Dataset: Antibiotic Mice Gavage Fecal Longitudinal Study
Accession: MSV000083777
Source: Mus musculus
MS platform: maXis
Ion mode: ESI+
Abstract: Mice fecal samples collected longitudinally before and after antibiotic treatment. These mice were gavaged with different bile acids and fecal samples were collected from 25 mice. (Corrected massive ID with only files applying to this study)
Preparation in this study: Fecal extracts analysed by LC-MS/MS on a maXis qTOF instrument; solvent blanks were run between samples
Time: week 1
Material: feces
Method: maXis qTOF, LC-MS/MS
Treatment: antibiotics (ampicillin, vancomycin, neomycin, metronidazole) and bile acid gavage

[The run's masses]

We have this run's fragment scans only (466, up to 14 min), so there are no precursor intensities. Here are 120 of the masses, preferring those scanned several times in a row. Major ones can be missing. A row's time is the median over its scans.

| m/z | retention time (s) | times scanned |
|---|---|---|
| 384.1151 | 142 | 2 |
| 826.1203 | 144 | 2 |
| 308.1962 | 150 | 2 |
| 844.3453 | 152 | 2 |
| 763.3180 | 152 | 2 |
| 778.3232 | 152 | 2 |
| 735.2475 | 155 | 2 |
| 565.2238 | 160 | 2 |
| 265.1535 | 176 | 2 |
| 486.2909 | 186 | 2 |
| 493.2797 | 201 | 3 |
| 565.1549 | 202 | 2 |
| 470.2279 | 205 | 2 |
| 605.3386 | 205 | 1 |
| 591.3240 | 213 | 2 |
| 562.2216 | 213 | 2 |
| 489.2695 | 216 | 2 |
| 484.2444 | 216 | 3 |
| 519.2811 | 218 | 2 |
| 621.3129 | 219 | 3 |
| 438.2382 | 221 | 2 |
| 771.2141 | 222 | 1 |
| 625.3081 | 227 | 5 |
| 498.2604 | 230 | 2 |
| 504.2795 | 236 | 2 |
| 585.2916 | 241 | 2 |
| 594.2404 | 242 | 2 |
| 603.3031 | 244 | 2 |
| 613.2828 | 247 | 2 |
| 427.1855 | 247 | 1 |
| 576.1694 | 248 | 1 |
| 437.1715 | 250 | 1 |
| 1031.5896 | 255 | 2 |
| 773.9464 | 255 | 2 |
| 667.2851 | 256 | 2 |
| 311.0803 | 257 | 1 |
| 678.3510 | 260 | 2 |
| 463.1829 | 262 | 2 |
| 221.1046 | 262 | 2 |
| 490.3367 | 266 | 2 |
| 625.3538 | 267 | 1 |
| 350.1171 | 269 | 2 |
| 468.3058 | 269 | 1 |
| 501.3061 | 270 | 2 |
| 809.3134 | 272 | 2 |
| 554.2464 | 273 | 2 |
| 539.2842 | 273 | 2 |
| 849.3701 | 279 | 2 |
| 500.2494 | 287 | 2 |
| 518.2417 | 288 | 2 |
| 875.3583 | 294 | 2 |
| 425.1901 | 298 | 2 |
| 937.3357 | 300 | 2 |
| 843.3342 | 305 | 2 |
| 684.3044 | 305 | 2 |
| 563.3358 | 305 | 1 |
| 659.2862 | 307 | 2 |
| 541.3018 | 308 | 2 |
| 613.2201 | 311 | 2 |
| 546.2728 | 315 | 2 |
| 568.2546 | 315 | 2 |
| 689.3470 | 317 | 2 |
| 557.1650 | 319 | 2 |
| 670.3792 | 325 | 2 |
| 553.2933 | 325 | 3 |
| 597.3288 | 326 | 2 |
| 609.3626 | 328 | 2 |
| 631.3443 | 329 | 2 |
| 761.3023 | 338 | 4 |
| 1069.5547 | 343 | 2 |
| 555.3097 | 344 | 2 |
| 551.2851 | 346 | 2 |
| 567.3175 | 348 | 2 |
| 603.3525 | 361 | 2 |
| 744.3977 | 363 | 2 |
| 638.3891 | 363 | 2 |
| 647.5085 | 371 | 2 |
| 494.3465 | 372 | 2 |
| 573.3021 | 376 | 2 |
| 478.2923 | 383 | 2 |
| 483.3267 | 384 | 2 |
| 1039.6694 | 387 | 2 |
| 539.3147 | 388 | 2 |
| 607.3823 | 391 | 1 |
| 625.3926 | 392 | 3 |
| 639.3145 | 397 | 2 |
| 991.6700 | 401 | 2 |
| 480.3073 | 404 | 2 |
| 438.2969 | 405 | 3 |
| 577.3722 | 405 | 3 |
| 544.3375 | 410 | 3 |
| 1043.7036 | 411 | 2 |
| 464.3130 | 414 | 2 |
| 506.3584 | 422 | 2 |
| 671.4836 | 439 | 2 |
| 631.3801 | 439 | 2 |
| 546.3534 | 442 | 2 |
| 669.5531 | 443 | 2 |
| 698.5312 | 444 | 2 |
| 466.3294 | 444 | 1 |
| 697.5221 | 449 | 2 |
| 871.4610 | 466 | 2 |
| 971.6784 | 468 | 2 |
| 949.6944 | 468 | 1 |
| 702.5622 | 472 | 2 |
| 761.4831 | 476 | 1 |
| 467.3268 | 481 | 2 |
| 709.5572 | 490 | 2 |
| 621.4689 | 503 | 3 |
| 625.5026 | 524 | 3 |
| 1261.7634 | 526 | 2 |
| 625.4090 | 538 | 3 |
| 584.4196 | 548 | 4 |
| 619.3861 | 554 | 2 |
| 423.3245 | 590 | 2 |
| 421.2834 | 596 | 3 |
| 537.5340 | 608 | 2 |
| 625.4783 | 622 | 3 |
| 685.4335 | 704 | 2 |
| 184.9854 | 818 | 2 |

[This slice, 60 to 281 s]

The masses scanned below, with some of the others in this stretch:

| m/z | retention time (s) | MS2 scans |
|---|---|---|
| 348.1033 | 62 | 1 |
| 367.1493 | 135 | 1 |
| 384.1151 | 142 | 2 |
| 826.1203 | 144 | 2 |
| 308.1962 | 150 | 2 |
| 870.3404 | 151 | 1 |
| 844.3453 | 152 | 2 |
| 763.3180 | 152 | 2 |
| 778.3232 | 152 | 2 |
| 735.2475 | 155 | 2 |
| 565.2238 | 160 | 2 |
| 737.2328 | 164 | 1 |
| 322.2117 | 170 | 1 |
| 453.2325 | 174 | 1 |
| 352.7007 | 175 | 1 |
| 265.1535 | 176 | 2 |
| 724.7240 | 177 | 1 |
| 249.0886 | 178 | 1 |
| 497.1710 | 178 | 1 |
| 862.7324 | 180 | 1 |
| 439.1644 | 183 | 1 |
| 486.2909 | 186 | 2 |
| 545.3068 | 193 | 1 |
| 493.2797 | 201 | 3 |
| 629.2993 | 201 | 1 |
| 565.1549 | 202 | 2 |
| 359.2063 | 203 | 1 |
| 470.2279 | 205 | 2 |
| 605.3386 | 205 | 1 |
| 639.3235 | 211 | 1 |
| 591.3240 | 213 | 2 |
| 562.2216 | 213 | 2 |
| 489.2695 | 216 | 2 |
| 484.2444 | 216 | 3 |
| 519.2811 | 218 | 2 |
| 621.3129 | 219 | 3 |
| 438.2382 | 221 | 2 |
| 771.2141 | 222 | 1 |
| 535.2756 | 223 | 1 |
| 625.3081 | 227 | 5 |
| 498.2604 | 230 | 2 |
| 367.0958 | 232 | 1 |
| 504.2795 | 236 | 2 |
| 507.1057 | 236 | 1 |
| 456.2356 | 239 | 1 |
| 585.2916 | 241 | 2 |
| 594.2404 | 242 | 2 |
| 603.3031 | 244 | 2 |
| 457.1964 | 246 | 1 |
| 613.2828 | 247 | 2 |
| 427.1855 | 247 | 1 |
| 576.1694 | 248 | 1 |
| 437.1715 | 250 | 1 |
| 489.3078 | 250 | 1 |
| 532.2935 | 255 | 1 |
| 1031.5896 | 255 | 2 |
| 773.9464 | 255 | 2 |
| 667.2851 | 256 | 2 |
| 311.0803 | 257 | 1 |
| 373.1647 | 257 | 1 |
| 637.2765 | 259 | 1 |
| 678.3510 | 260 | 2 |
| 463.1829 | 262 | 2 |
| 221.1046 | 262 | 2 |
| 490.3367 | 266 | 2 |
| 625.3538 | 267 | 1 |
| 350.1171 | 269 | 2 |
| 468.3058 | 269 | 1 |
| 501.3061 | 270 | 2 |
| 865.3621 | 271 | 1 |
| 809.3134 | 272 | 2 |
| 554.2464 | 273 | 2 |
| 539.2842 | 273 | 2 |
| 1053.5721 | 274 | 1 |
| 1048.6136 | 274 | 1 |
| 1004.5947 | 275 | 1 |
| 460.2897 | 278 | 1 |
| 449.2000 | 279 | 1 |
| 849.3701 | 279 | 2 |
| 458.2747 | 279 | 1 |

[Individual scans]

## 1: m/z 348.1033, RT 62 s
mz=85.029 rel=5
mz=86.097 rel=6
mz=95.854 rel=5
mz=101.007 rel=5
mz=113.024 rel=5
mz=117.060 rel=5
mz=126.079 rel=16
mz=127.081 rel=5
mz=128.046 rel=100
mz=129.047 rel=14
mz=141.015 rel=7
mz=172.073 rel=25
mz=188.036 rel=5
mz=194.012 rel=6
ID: [M+H]+ of C12H17N3O9; a weak lead is Cc1ncc([N+](=O)[O-])n1CCOC1OC(C(=O)O)C(O)C(O)C1O or something close to it. A better scan would help confirm this. Confidence 0.53.
Fragment ions: 128.046 = C4H6N3O2+

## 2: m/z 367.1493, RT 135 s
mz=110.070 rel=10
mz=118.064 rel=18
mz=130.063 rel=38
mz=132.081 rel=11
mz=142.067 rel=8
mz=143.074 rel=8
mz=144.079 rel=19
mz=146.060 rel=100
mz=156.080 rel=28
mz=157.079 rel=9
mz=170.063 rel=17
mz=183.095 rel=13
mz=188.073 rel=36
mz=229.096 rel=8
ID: Likely formula C17H22N2O7 ([M+H]+, ion C17H23N2O7+). A better scan would help confirm this. Confidence 0.79.
Fragment ions: 229.096 = C13H13N2O2+ (loss of C4H10O5); 156.080 = C11H10N+; 146.060 = C9H8NO+; 132.081 = C9H10N+; 118.064 = C8H8N+
Structure candidates for C17H22N2O7 [M+H]+, most likely first: 34% 1-beta-D-Glucopyranosyl-L-tryptophan, NC(Cc1cn(C2OC(CO)C(O)C(O)C2O)c2ccccc12)C(=O)O; 66% not listed

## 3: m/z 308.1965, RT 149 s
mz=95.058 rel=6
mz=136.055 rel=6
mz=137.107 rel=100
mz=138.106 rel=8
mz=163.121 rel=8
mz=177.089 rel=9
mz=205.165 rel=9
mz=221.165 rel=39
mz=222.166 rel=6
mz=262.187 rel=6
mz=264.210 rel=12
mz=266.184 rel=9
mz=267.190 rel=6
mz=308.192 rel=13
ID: Likely formula C16H25N3O3 ([M+H]+, ion C16H26N3O3+). A better scan would help confirm this. Confidence 0.84.
Fragment ions: 308.192 = C16H26N3O3+ (precursor); 266.184 = C14H24N3O2+ (loss of C2H2O); 221.165 = C13H21N2O+ (loss of C3H5NO2); 163.121 = C10H15N2+ (loss of C6H11NO3); 137.107 = C8H13N2+ (loss of C8H13NO3)

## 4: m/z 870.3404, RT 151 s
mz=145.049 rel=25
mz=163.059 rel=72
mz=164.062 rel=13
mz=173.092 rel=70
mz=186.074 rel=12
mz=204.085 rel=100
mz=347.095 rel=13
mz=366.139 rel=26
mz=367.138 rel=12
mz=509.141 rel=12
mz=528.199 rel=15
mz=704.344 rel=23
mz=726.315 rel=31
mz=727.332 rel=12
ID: Unknown.

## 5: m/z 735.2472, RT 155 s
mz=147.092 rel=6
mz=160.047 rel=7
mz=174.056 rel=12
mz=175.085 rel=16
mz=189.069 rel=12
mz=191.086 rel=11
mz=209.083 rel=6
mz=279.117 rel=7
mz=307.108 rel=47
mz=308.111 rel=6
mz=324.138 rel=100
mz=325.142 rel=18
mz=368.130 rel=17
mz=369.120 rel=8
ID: Best ion formula, uncertain: C32H43N6O10S2+. Confidence 0.89. Class: Carboxylic acids and derivatives.
Fragment ions: 209.083 = C8H17O4S+; 191.086 = C15H11+; 175.085 = C8H9N5+•; 147.092 = C9H11N2+

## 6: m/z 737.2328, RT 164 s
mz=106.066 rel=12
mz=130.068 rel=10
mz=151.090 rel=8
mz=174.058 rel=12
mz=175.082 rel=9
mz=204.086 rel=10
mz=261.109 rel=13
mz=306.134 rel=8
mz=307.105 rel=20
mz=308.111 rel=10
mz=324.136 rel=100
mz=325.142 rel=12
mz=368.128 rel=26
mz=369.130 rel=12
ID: Fragments with one fitting formula: 106.066 C7H8N+.

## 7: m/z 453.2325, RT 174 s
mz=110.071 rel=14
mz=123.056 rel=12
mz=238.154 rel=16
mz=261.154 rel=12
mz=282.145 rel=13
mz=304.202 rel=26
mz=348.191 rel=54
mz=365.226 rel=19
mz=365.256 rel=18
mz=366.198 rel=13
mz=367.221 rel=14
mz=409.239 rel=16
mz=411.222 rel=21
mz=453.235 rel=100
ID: Best ion formula, uncertain: C21H33N4O7+. A better scan would help confirm this. Confidence 0.72.
Fragment ions: 453.235 = C21H33N4O7+ (precursor); 411.222 = C19H31N4O6+ (loss of C2H2O); 367.221 = C19H31N2O5+ (loss of C2H2N2O2); 348.191 = C18H26N3O4+ (loss of C3H7NO3); 261.154 = C10H21N4O4+ (loss of C11H12O3); 238.154 = C12H20N3O2+; 123.056 = C6H7N2O+; 110.071 = C5H8N3+

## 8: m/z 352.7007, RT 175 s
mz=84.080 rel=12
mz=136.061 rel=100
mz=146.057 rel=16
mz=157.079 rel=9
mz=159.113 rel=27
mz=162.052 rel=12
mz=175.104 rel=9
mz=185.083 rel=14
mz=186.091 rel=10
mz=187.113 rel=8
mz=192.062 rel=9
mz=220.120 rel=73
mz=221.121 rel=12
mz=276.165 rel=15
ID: Fragments with one fitting formula: 84.080 C5H10N+.

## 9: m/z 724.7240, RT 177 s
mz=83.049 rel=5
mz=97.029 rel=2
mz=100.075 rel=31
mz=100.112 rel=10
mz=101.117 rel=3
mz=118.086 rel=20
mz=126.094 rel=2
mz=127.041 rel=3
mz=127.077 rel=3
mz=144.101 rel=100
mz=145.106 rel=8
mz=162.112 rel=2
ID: Fragments with one fitting formula: 118.086 C5H12NO2+, 100.112 C6H14N+.

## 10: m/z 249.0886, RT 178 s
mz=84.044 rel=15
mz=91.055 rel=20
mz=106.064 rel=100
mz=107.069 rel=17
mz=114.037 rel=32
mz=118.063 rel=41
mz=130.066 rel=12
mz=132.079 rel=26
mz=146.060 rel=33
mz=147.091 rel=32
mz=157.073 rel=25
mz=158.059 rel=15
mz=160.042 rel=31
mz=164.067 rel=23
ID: Fragments with one fitting formula: 147.091 C9H11N2+, 106.064 C7H8N+, 84.044 C4H6NO+.

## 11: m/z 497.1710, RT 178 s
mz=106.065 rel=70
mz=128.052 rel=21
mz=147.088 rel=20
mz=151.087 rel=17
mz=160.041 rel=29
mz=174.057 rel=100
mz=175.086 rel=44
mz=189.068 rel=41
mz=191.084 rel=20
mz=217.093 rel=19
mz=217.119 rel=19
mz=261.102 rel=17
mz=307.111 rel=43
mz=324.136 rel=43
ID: Reads as calcium adduct ion (CaC17H35N3O9S+). Confidence 0.57.

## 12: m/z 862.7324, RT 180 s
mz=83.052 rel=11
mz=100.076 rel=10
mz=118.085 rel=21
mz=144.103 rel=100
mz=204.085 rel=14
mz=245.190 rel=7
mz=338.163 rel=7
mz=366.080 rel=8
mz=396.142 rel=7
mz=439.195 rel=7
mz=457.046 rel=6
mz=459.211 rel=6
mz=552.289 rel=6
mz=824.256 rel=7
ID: Fragments with one fitting formula: 118.085 C5H12NO2+, 100.076 C5H10NO+.

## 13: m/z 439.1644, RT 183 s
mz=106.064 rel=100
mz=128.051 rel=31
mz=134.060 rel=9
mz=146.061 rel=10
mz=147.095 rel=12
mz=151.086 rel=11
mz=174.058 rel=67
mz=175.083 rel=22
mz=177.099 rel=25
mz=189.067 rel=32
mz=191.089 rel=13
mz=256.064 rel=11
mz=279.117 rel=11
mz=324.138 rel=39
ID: Likely formula C19H26N4O6S ([M+H]+, ion C19H27N4O6S+). Confidence 0.80. Class: Carboxylic acids and derivatives. A better scan would help confirm this.
Fragment ions: 256.064 = C14H12N2OS+•; 189.067 = C7H13N2O2S+; 175.083 = C5H11N4O3+; 174.058 = C7H12NO2S+; 151.086 = C8H11N2O+; 147.095 = C6H15N2S+; 134.060 = C8H8NO+; 106.064 = C7H8N+

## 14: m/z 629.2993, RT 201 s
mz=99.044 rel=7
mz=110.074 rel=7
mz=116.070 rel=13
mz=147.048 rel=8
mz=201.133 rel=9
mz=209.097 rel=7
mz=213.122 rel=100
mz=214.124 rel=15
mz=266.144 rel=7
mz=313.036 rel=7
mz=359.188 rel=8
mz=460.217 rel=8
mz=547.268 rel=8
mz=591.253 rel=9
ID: Fragments with one fitting formula: 116.070 C5H10NO2+, 99.044 C5H7O2+.

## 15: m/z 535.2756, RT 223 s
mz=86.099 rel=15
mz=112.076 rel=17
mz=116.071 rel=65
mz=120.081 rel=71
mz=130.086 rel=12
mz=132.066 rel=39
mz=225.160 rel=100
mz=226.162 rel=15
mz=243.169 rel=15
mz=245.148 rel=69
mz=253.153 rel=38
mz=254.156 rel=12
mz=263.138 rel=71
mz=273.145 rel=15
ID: Likely formula C26H38N4O8 ([M+H]+, ion C26H39N4O8+). Confidence 0.89. Class: Polypeptides.
Fragment ions: 273.145 = C12H21N2O5+; 263.138 = C14H19N2O3+; 253.153 = C13H21N2O3+; 245.148 = C11H21N2O4+; 243.169 = C12H23N2O3+; 225.160 = C12H21N2O2+; 132.066 = C5H10NO3+; 130.086 = C6H12NO2+; 120.081 = C8H10N+; 116.071 = C5H10NO2+; 112.076 = C6H10NO+

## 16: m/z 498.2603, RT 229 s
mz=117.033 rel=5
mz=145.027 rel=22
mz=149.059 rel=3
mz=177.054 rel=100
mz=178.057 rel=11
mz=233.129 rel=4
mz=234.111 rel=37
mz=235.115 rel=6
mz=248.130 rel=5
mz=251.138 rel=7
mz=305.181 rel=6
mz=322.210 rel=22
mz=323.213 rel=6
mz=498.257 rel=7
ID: Tentative: Di-feruloyl-spermidine (C27H35N3O6, [M+H]+), c1(OC)cc(C=CC(=O)NCCCCNCCCNC(=O)C=Cc2ccc(O)c(OC)c2)ccc1O, or a close isomer.
Fragment ions: 498.257 = C27H36N3O6+ (precursor); 322.210 = C17H28N3O3+ (loss of C10H8O3); 234.111 = C13H16NO3+; 177.054 = C10H9O3+; 145.027 = C9H5O2+

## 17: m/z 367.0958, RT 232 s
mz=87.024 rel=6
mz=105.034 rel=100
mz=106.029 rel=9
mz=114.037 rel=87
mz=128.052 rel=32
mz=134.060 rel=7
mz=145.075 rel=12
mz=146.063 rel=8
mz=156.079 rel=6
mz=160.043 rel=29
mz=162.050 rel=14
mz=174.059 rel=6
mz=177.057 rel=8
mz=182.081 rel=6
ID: Likely formula C16H18N2O6S ([M+H]+, ion C16H19N2O6S+). Confidence 0.74.
Fragment ions: 182.081 = C9H12NO3+ (loss of C7H7NO3S); 177.057 = C7H13O3S+ (loss of C9H6N2O3); 162.050 = C10H10S+•; 146.063 = C6H12NOS+; 145.075 = C9H9N2+; 134.060 = C8H8NO+; 128.052 = C6H10NS+; 114.037 = C5H8NS+; 106.029 = C6H4NO+; 105.034 = C7H5O+
Structure candidates for C16H18N2O6S [M+H]+, most likely first: 9% CC1(C)SC(C(NC(=O)C(=O)c2ccccc2)C(=O)O)NC1C(=O)O (in silico); 3% 4-Hydroxypenicillin V, CC1(C)SC2C(NC(=O)COc3ccc(O)cc3)C(=O)N2C1C(=O)O; 88% not listed

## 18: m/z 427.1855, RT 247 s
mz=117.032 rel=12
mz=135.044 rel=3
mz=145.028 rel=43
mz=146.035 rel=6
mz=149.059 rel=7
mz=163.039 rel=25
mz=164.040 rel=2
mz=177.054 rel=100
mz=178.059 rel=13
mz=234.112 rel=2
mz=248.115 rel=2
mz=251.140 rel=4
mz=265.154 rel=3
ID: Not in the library, but it fragments like Feruloylputrescine (COc1cc(C=CC(=O)NCCCCN)ccc1O) offset by +162.0317 = +C9H6O3. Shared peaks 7, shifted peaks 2. So [M+H]+ of C23H26N2O6. Probably a caffeoyl group added; the site is not known. Treat the relationship as a lead only.
Fragment ions: 265.154 = C14H21N2O3+ (loss of C9H6O3); 234.112 = C13H16NO3+ (loss of C10H11NO3); 177.054 = C10H9O3+; 149.059 = C9H9O2+; 145.028 = C9H5O2+; 135.044 = C8H7O2+; 117.032 = C8H5O+

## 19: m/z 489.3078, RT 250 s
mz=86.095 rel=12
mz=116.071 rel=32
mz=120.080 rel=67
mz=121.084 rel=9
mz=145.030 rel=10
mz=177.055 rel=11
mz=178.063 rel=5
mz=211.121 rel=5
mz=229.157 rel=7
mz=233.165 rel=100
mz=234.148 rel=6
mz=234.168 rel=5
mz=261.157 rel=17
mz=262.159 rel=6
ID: Likely formula C26H40N4O5 ([M+H]+, ion C26H41N4O5+). Confidence 0.94. Class: Polypeptides.
Fragment ions: 261.157 = C15H21N2O2+; 234.148 = C14H20NO2+; 233.165 = C14H21N2O+; 211.121 = C14H15N2+; 120.080 = C8H10N+; 116.071 = C5H10NO2+

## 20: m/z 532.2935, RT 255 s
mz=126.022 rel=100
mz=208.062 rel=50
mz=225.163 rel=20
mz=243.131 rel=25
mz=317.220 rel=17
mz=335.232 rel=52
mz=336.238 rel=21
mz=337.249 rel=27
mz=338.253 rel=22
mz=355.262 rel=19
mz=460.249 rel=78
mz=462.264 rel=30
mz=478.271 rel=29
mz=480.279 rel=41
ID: Likely formula C26H45NO8S ([M+H]+, ion C26H46NO8S+). Confidence 0.96. Class: Steroids and steroid derivatives.
Fragment ions: 460.249 = C26H38NO4S+; 355.262 = C24H35O2+; 338.253 = C16H36NO6+ (loss of C10H10O2S); 337.249 = C24H33O+; 225.163 = C17H21+; 208.062 = C7H14NO4S+; 126.022 = C2H8NO3S+
Structure candidates for C26H45NO8S [M+H]+, most likely first: 10% CC(CCC(=O)NCCS(=O)(=O)O)C1CCC2C3C(O)CC4C(O)C(O)CCC4(C)C3CC(O)C12C; 10% CC(CCC(=O)NCCS(=O)(=O)O)C1CCC2(O)C3C(O)CC4CC(O)CC(O)C4(C)C3CCC12C; 7% CC(CCC(=O)NCCS(=O)(=O)O)C1CCC2C3C(O)C(O)C4CC(O)CCC4(C)C3CC(O)C12C (in silico); 73% not listed

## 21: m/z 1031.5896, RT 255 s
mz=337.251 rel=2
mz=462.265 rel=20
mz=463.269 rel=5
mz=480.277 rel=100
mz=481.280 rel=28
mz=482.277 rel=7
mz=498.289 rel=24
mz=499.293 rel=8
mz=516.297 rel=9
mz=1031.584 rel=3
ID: The ion is C52H91N2O14S2+. Confidence 1.00. Class: Steroids and steroid derivatives.
Fragment ions: 1031.584 = C52H91N2O14S2+ (precursor); 482.277 = C22H44NO8S+

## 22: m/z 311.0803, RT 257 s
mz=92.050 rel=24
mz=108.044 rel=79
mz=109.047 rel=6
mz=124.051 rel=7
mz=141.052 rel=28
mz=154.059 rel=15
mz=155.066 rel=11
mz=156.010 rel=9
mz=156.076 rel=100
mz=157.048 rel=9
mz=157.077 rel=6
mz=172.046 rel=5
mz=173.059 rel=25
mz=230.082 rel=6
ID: Formula C12H14N4O4S, ion [M+H]+. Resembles Sulfadimethoxine (COc1cc(NS(=O)(=O)c2ccc(N)cc2)nc(OC)n1) but not peak for peak; possibly an isomer. Could also be Sulfadoxine (COc1ncnc(NS(=O)(=O)c2ccc(N)cc2)c1OC). Class: Benzenoids > Benzene and substituted derivatives.
Fragment ions: 156.076 = C6H10N3O2+ (loss of C6H5NO2S); 156.010 = C6H6NO2S+ (loss of C6H9N3O2); 154.059 = C6H8N3O2+ (loss of C6H7NO2S); 141.052 = C5H7N3O2+•; 108.044 = C6H6NO+; 92.050 = C6H6N+

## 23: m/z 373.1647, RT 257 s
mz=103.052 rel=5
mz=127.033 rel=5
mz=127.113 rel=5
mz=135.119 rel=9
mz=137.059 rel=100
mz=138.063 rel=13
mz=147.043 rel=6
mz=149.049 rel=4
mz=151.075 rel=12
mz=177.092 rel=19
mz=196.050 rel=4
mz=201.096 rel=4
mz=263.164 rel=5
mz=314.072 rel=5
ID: Likely formula C21H24O6 ([M+H]+, ion C21H25O6+). Confidence 0.90.
Fragment ions: 151.075 = C9H11O2+; 147.043 = C9H7O2+; 137.059 = C8H9O2+
Structure candidates for C21H24O6 [M+H]+, most likely first: 23% arctigenin, COc1cc(CC2C(=O)OCC2Cc2ccc(OC)c(OC)c2)ccc1O; 5% Tetrahydrocurcumin, COc1cc(CCC(=O)CC(=O)CCc2ccc(O)c(OC)c2)ccc1O; 72% not listed

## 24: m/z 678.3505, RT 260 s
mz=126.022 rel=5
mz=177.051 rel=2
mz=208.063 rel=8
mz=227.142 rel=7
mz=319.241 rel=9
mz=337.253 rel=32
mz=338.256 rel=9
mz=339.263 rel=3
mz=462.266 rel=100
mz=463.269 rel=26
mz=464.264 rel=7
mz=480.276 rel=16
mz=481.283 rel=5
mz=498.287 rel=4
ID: Likely formula C32H55NO12S ([M+H]+, ion C32H56NO12S+). Confidence 0.95. Class: Steroids and steroid derivatives.
Fragment ions: 481.283 = C23H45O8S+ (loss of C9H11NO4); 462.266 = C22H40NO9+; 319.241 = C24H31+; 227.142 = C16H19O+; 208.063 = C7H14NO4S+; 126.022 = C2H8NO3S+
Structure candidates for C32H55NO12S [M+H]+, most likely first: 43% CC(CCC(=O)NCCS(=O)(=O)O)C1CCC2C3C(O)CC4CC(OC5OC(CO)C(O)C(O)C5O)CCC4(C)C3CC(O)C12C; 57% not listed

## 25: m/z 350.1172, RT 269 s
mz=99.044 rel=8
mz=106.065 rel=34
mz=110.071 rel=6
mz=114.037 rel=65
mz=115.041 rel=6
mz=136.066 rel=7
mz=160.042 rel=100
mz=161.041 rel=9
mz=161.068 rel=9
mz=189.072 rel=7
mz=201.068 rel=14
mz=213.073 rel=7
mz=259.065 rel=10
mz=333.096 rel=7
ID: Likely Ampicillin, CC1(C)SC2C(NC(=O)C(N)c3ccccc3)C(=O)N2C1C(=O)O or a close isomer (C16H19N3O4S, [M+H]+). Confidence 0.85. Class: Lactams.
Fragment ions: 213.073 = C14H13S+ (loss of C2H7N3O4); 201.068 = C8H13N2O2S+ (loss of C8H7NO2); 189.072 = C12H13S+ (loss of C4H7N3O4); 161.041 = C10H9S+ (loss of C6H11N3O4); 160.042 = C6H10NO2S+ (loss of C10H10N2O2); 114.037 = C5H8NS+; 110.071 = C5H8N3+; 106.065 = C7H8N+; 99.044 = C5H7O2+

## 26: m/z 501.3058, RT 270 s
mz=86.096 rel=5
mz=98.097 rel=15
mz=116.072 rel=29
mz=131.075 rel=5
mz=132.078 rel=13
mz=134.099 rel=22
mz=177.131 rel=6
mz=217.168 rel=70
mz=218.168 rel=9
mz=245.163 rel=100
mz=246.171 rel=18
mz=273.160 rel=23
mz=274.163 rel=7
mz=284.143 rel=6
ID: Likely formula C27H40N4O5 ([M+H]+, ion C27H41N4O5+). A better scan would help confirm this. Confidence 0.71.
Fragment ions: 246.171 = C15H22N2O+•; 245.163 = C15H21N2O+; 217.168 = C14H21N2+; 98.097 = C6H12N+; 86.096 = C5H12N+

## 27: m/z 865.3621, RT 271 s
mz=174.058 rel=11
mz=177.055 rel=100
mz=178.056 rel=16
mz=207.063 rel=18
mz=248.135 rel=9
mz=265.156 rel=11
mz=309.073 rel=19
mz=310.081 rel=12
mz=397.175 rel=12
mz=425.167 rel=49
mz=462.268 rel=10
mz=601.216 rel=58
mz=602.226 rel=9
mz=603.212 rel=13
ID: Best ion formula, uncertain: C46H57O16+. A better scan would help confirm this.

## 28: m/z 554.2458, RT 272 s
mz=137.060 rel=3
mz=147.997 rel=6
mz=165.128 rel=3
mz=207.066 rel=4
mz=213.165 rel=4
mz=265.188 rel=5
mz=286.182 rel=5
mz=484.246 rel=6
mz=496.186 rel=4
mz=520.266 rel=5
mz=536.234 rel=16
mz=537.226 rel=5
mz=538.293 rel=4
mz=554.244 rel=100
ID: Losses from the precursor: H2O to 536.234. Fragments with one fitting formula: 137.060 C8H9O2+.

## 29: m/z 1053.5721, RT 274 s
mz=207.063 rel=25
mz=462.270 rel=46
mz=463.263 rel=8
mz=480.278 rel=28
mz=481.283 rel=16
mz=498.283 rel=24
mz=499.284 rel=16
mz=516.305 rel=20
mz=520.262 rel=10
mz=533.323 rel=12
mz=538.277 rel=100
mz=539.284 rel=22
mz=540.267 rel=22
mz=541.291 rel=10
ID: The ion is C52H90N2NaO14S2+. Confidence 0.96.
Fragment ions: 207.063 = C11H11O4+

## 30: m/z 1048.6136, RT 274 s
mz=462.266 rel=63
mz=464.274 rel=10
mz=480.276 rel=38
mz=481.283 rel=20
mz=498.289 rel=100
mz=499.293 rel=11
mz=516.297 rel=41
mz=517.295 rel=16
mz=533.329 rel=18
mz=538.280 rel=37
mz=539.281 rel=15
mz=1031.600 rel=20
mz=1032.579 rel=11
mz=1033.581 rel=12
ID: The ion is C52H94N3O14S2+. This ion alone may not settle the call. Confidence 0.94.
Fragment ions: 1032.579 = C51H90N3O14S2+ (loss of CH4)

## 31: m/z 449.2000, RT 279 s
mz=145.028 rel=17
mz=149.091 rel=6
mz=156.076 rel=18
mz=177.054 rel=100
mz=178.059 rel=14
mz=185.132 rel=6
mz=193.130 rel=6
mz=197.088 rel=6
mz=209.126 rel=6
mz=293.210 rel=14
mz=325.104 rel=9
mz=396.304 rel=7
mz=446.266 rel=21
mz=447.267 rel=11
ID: Fragments with one fitting formula: 156.076 C6H10N3O2+, 149.091 C5H13N2O3+.

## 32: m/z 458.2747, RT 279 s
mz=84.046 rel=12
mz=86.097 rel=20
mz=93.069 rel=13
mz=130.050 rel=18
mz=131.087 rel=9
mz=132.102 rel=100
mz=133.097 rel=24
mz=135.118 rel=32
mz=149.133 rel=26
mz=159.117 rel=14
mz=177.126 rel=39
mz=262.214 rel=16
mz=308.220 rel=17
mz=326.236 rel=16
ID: The ion is C23H40NO8+. Confidence 0.98. Class: Carboxylic acids and derivatives.
Fragment ions: 308.220 = C18H30NO3+ (loss of C5H10O5); 262.214 = C17H28NO+ (loss of C6H12O7); 177.126 = C12H17O+; 159.117 = C12H15+; 149.133 = C11H17+; 132.102 = C6H14NO2+; 130.050 = C5H8NO3+; 93.069 = C7H9+

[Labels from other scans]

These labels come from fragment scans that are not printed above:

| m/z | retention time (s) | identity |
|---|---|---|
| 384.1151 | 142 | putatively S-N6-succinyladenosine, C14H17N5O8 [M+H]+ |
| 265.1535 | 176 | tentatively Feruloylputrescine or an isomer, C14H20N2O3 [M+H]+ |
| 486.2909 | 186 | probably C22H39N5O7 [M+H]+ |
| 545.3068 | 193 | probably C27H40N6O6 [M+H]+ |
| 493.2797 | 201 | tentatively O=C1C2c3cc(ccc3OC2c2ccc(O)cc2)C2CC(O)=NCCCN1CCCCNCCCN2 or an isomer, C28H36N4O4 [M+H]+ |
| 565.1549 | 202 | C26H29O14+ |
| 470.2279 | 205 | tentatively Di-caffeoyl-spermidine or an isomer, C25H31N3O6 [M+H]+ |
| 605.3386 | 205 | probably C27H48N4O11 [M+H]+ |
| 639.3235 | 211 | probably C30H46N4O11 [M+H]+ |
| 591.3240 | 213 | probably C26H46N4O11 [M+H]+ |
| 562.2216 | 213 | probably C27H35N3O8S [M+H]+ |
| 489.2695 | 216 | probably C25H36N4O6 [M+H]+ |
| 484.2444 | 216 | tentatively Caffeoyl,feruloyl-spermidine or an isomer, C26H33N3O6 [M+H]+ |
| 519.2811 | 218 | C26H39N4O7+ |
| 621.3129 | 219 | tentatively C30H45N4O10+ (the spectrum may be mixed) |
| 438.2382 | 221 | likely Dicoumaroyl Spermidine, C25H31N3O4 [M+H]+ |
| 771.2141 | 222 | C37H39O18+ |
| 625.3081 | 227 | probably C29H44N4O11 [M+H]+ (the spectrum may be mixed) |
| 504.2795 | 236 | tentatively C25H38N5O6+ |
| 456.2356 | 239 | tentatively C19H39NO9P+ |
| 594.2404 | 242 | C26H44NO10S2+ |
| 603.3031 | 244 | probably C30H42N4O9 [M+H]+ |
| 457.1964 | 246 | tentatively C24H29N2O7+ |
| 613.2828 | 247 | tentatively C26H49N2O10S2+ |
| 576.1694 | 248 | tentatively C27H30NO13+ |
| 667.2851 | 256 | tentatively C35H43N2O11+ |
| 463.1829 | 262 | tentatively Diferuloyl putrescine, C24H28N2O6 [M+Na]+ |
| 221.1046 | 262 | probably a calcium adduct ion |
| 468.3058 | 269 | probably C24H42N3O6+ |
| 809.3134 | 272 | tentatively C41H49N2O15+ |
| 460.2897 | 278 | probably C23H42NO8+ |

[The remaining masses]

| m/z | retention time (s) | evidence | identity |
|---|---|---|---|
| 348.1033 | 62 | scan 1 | tentatively Cc1ncc([N+](=O)[O-])n1CCOC1OC(C(=O)O)C(O)C(O)C1O or an isomer, C12H17N3O9 [M+H]+ |
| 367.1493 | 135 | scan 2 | probably C17H22N2O7 [M+H]+ |
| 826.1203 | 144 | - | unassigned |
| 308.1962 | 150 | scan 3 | probably C16H25N3O3 [M+H]+ |
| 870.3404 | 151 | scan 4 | unassigned |
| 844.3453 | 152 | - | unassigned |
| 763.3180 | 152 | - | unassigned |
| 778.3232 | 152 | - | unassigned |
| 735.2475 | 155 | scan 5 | tentatively C32H43N6O10S2+ |
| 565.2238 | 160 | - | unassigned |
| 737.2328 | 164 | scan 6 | unassigned |
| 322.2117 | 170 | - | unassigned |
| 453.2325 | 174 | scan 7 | tentatively C21H33N4O7+ |
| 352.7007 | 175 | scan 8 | unassigned |
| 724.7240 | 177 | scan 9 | unassigned |
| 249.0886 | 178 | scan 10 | unassigned |
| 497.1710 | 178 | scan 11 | probably a calcium adduct ion |
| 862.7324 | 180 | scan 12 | unassigned |
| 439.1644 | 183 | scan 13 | probably C19H26N4O6S [M+H]+ |
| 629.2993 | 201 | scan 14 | unassigned |
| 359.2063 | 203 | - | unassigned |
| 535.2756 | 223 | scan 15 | probably C26H38N4O8 [M+H]+ |
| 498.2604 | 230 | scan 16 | tentatively Di-feruloyl-spermidine or an isomer, C27H35N3O6 [M+H]+ |
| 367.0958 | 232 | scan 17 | probably C16H18N2O6S [M+H]+ |
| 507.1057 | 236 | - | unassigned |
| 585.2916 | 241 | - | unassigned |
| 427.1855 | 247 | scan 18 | probably C23H26N2O6 [M+H]+ |
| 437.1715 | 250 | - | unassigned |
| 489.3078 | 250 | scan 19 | probably C26H40N4O5 [M+H]+ |
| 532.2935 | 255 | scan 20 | probably C26H45NO8S [M+H]+ |
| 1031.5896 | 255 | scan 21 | C52H91N2O14S2+ |
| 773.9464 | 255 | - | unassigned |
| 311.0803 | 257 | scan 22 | tentatively Sulfadimethoxine or an isomer, C12H14N4O4S [M+H]+, often an added standard |
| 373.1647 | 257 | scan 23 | probably C21H24O6 [M+H]+ |
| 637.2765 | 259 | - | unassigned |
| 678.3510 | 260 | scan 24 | probably C32H55NO12S [M+H]+ |
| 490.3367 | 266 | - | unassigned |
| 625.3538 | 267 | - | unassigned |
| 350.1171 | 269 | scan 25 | likely Ampicillin or an isomer, C16H19N3O4S [M+H]+ |
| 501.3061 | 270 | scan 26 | probably C27H40N4O5 [M+H]+ |
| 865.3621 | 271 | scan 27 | tentatively C46H57O16+ |
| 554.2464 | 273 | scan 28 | unassigned |
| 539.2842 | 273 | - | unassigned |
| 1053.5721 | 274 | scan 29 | C52H90N2NaO14S2+ |
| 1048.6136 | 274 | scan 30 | probably C52H94N3O14S2+ |
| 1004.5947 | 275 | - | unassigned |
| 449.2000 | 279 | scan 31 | unassigned |
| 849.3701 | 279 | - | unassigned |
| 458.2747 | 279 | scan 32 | C23H40NO8+ |